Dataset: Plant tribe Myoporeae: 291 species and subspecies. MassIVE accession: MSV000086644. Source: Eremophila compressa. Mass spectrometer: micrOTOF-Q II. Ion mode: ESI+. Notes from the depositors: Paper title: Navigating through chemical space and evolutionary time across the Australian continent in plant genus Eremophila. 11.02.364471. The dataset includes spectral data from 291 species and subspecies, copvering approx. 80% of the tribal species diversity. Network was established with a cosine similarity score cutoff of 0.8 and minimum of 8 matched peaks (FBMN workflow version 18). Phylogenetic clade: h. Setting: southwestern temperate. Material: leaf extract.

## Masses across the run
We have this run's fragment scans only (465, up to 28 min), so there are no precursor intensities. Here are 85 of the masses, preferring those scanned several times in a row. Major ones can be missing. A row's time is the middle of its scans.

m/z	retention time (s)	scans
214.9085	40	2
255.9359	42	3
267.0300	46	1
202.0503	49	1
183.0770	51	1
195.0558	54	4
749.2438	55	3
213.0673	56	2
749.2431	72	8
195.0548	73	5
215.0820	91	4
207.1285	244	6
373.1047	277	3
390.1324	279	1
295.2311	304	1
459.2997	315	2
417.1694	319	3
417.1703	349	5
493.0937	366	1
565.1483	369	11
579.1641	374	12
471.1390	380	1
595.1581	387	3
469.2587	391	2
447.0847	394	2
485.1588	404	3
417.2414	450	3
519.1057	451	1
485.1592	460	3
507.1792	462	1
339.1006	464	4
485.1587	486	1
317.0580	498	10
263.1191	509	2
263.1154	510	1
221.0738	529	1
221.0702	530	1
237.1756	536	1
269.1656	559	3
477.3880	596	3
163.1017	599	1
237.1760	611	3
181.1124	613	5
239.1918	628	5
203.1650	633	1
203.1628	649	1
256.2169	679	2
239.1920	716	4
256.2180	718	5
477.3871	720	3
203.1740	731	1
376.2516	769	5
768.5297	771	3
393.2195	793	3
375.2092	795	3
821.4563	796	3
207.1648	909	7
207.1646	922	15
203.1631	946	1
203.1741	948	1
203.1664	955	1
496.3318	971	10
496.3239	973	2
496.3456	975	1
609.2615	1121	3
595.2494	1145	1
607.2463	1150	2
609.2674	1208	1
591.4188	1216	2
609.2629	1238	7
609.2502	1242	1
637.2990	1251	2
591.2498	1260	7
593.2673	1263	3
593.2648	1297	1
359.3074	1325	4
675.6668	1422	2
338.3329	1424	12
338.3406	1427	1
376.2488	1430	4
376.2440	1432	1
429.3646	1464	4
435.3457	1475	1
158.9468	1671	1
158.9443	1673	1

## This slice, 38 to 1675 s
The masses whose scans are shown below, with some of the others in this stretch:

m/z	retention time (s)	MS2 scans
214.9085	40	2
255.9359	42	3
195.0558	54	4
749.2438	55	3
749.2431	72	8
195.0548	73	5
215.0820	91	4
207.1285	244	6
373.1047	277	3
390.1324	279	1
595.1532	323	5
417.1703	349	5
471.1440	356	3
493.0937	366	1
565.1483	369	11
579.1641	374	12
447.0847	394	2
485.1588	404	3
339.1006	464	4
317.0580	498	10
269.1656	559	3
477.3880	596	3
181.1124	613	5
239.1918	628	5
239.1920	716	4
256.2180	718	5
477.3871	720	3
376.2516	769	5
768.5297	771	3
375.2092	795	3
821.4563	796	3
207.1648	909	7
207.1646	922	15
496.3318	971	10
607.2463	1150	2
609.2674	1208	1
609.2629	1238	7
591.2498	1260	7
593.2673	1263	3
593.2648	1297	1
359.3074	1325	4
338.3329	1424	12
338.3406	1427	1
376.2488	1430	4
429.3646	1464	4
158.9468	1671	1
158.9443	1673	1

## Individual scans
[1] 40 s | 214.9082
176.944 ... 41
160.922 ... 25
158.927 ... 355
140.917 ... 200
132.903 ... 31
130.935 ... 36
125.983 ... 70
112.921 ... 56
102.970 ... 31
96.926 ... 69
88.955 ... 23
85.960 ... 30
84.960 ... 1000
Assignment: Likely inorganic or metal-containing ion.

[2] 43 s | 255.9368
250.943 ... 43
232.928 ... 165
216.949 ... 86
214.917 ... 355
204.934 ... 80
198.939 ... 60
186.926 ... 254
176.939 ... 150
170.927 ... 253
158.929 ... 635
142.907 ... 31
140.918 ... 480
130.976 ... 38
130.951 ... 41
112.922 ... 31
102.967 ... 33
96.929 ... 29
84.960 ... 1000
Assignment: Likely inorganic or metal-containing ion.

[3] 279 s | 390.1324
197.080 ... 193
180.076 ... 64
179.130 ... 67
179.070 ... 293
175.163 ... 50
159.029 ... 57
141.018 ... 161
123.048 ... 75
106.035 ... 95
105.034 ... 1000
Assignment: Likely metal adduct ion.

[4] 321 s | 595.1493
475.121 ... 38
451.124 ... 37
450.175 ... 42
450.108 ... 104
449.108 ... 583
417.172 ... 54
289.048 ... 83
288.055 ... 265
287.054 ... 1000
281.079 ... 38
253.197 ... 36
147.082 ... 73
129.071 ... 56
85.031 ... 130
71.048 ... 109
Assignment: C30H27O13+; most likely C30H26O13 as [M+H]+. No structure assigned.
Structure candidates for C30H26O13 [M+H]+, most likely first: Tiliroside, O=C(C=Cc1ccc(O)cc1)OCC1OC(Oc2c(-c3ccc(O)cc3)oc3cc(O)cc(O)c3c2=O)C(O)C(O)C1O 0.10 | buddlenoid A, O=C(C=Cc1ccc(O)cc1)OCC1OC(Oc2cc(O)c3c(=O)c(O)c(-c4ccc(O)cc4)oc3c2)C(O)C(O)C1O 0.05 | O=C(C=Cc1ccc(O)cc1)OCC1OC(Oc2cc3c(O)cc(=O)cc-3oc2-c2ccc(O)c(O)c2)C(O)C(O)C1O 0.04 | 7-O-(4-Hydroxycinnamoyl) astragalin, O=C(C=Cc1ccc(O)cc1)Oc1cc(O)c2c(=O)c(OC3OC(CO)C(O)C(O)C3O)c(-c3ccc(O)cc3)oc2c1 0.03 | not listed 0.78
Annotated peaks: 449.108 = C21H21O11+ (loss of C9H6O2) | 417.172 = C26H25O5+ (loss of C4H2O8) | 287.054 = C15H11O6+ | 147.082 = C10H11O+ | 129.071 = C10H9+ | 71.048 = C4H7O+

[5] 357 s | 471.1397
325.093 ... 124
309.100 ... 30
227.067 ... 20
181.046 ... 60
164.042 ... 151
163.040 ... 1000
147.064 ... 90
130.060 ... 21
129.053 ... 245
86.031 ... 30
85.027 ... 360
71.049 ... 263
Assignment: Likely metal adduct ion.

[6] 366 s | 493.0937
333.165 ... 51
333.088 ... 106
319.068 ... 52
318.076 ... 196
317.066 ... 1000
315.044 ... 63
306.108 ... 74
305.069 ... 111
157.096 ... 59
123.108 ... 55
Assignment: C22H21O13+; most likely C22H20O13 as [M+H]+. No structure assigned. This scan alone may not settle the call.
Annotated peaks: 317.066 = C16H13O7+ (loss of C6H8O6)

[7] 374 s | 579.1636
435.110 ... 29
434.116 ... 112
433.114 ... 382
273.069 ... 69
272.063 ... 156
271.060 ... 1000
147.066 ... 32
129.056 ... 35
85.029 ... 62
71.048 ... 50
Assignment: [M+H]+ of C27H30O14; a weak lead is Isorhoifolin, CC1OC(OCC2OC(Oc3cc(O)c4c(=O)cc(-c5ccc(O)cc5)oc4c3)C(O)C(O)C2O)C(O)C(O)C1O or something close to it.
Annotated peaks: 433.114 = C21H21O10+ (loss of C6H10O4) | 271.060 = C15H11O5+ | 85.029 = C4H5O2+ | 71.048 = C4H7O+

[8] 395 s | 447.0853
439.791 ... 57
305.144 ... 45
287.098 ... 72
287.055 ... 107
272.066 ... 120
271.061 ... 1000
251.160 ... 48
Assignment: Likely apigenin-7-O-glucuronide, O=C(O)C1OC(Oc2cc(O)c3c(=O)cc(-c4ccc(O)cc4)oc3c2)C(O)C(O)C1O or a close isomer (C21H18O11, [M+H]+).
Structure candidates for C21H18O11 [M+H]+, most likely first: apigenin-7-O-glucuronide, O=C(O)C1OC(Oc2cc(O)c3c(=O)cc(-c4ccc(O)cc4)oc3c2)C(O)C(O)C1O 0.18 | baicalin, O=C(O)C1OC(Oc2cc3oc(-c4ccccc4)cc(=O)c3c(O)c2O)C(O)C(O)C1O 0.08 | not listed 0.74
Annotated peaks: 287.055 = C15H11O6+ (loss of C6H8O5) | 271.061 = C15H11O5+ (loss of C6H8O6)

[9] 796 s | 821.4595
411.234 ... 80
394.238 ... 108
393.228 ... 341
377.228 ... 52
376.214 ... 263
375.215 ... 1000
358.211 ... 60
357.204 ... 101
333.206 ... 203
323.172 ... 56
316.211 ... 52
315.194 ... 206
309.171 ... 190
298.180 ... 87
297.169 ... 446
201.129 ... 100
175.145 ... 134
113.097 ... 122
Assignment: Best ion formula, uncertain: C44H69O14+. This scan alone may not settle the call.
Annotated peaks: 393.228 = C22H33O6+ | 357.204 = C22H29O4+ | 333.206 = C20H29O4+ | 323.172 = C14H27O8+ | 315.194 = C20H27O3+ | 309.171 = C17H25O5+ | 297.169 = C16H25O5+ | 201.129 = C14H17O+ | 113.097 = C7H13O+

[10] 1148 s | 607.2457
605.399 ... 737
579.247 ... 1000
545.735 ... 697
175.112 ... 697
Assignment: Best ion formula, uncertain: C32H40NaO10+. This scan alone may not settle the call.

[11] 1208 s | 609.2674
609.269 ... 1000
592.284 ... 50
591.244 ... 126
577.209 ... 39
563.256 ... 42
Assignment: Best ion formula, uncertain: C32H42NaO10+. This scan alone may not settle the call.

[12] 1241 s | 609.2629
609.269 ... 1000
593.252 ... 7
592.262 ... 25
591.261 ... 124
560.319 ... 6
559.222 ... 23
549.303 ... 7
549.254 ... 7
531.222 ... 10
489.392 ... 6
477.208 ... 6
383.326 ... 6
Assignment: Best ion formula, uncertain: C32H42NaO10+. This scan alone may not settle the call.
Annotated peaks: 609.269 = C32H42NaO10+ (precursor) | 591.261 = C32H40NaO9+ (loss of H2O) | 549.254 = C32H37O8+

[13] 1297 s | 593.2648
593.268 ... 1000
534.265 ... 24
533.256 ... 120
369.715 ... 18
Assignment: Best ion formula, uncertain: C32H42NaO9+. This scan alone may not settle the call.

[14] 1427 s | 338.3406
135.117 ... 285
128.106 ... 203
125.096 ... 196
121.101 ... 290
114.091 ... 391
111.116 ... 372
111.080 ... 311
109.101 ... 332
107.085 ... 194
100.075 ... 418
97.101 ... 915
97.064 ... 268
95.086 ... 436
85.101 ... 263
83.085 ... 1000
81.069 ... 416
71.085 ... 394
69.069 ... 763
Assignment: Tentatively the lipid FA 22:1 amide (C22H43NO, [M+H]+).
Annotated peaks: 135.117 = C10H15+ | 128.106 = C7H14NO+ | 125.096 = C8H13O+ | 121.101 = C9H13+ | 114.091 = C6H12NO+ | 111.116 = C8H15+ | 111.080 = C7H11O+ | 109.101 = C8H13+ | 107.085 = C8H11+ | 100.075 = C5H10NO+ | 97.101 = C7H13+ | 97.064 = C6H9O+ | 95.086 = C7H11+ | 85.101 = C6H13+ | 83.085 = C6H11+ | 81.069 = C6H9+ | 71.085 = C5H11+ | 69.069 = C5H9+

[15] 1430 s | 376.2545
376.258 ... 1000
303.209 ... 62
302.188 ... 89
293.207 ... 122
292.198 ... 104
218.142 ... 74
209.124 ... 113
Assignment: Tentatively CC(C)(C)C(=O)Nc1cc(NC(=O)C(C)(C)C)cc(NC(=O)C(C)(C)C)c1 (C21H33N3O3, [M+H]+). This scan alone may not settle the call.
Structure candidates for C21H33N3O3 [M+H]+, most likely first: CC(C)(C)C(=O)Nc1cc(NC(=O)C(C)(C)C)cc(NC(=O)C(C)(C)C)c1 0.57 | not listed 0.43
Annotated peaks: 376.258 = C21H34N3O3+ (precursor) | 303.209 = C18H27N2O2+ (loss of C3H7NO) | 302.188 = C17H24N3O2+ (loss of C4H10O)

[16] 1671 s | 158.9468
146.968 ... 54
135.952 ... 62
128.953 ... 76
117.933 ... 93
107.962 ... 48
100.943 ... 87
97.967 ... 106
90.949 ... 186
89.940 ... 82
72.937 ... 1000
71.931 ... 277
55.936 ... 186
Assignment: Likely inorganic or metal-containing ion.

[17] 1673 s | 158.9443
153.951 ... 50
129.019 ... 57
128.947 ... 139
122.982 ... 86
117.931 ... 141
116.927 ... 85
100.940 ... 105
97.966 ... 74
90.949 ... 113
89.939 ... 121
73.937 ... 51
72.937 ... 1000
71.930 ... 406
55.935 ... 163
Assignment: Likely inorganic or metal-containing ion.

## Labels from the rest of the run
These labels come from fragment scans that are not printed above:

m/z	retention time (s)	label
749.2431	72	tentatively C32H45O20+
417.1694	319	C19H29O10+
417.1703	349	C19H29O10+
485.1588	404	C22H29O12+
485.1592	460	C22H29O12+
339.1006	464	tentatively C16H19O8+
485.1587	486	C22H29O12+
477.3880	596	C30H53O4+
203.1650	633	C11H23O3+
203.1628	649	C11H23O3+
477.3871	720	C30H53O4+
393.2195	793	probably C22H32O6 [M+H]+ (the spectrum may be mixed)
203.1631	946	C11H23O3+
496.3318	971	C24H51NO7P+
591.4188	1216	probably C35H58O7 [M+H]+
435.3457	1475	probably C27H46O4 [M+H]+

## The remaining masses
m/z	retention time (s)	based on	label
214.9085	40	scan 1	probably an inorganic or metal-containing ion
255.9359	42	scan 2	probably an inorganic or metal-containing ion
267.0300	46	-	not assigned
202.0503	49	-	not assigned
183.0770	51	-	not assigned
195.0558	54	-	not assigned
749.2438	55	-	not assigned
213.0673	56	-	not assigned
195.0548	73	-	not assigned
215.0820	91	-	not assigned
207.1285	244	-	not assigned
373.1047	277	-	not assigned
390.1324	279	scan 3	probably a metal adduct ion
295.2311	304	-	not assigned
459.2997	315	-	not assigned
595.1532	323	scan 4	probably C30H26O13 [M+H]+
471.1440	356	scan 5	probably a metal adduct ion
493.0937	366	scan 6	probably C22H20O13 [M+H]+
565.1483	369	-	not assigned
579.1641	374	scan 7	tentatively Isorhoifolin or an isomer, C27H30O14 [M+H]+
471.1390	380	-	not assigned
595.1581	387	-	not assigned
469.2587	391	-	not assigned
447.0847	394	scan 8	likely apigenin-7-O-glucuronide or an isomer, C21H18O11 [M+H]+
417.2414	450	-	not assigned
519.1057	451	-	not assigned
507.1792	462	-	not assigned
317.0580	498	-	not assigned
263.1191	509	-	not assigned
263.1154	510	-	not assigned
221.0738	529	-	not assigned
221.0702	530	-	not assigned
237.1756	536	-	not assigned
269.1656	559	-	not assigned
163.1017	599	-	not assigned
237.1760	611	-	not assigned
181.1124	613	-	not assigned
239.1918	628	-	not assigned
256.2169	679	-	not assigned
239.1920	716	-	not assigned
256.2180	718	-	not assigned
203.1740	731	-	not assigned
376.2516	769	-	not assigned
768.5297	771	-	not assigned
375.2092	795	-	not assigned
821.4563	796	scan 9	tentatively C44H69O14+
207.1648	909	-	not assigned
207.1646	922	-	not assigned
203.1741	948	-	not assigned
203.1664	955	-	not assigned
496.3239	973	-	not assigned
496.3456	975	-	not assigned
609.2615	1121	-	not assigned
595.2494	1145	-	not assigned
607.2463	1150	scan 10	tentatively C32H40NaO10+
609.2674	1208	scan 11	tentatively C32H42NaO10+
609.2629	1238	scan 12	tentatively C32H42NaO10+
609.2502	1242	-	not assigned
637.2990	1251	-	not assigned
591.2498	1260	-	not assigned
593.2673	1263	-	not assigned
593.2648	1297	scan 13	tentatively C32H42NaO9+
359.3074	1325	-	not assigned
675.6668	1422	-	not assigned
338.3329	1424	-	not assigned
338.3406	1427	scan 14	tentatively FA 22:1 amide, C22H43NO [M+H]+, usually a lab contaminant
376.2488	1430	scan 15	tentatively CC(C)(C)C(=O)Nc1cc(NC(=O)C(C)(C)C)cc(NC(=O)C(C)(C)C)c1, C21H33N3O3 [M+H]+, usually a lab contaminant
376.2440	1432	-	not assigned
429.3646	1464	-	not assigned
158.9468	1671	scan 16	probably an inorganic or metal-containing ion
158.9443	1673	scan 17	probably an inorganic or metal-containing ion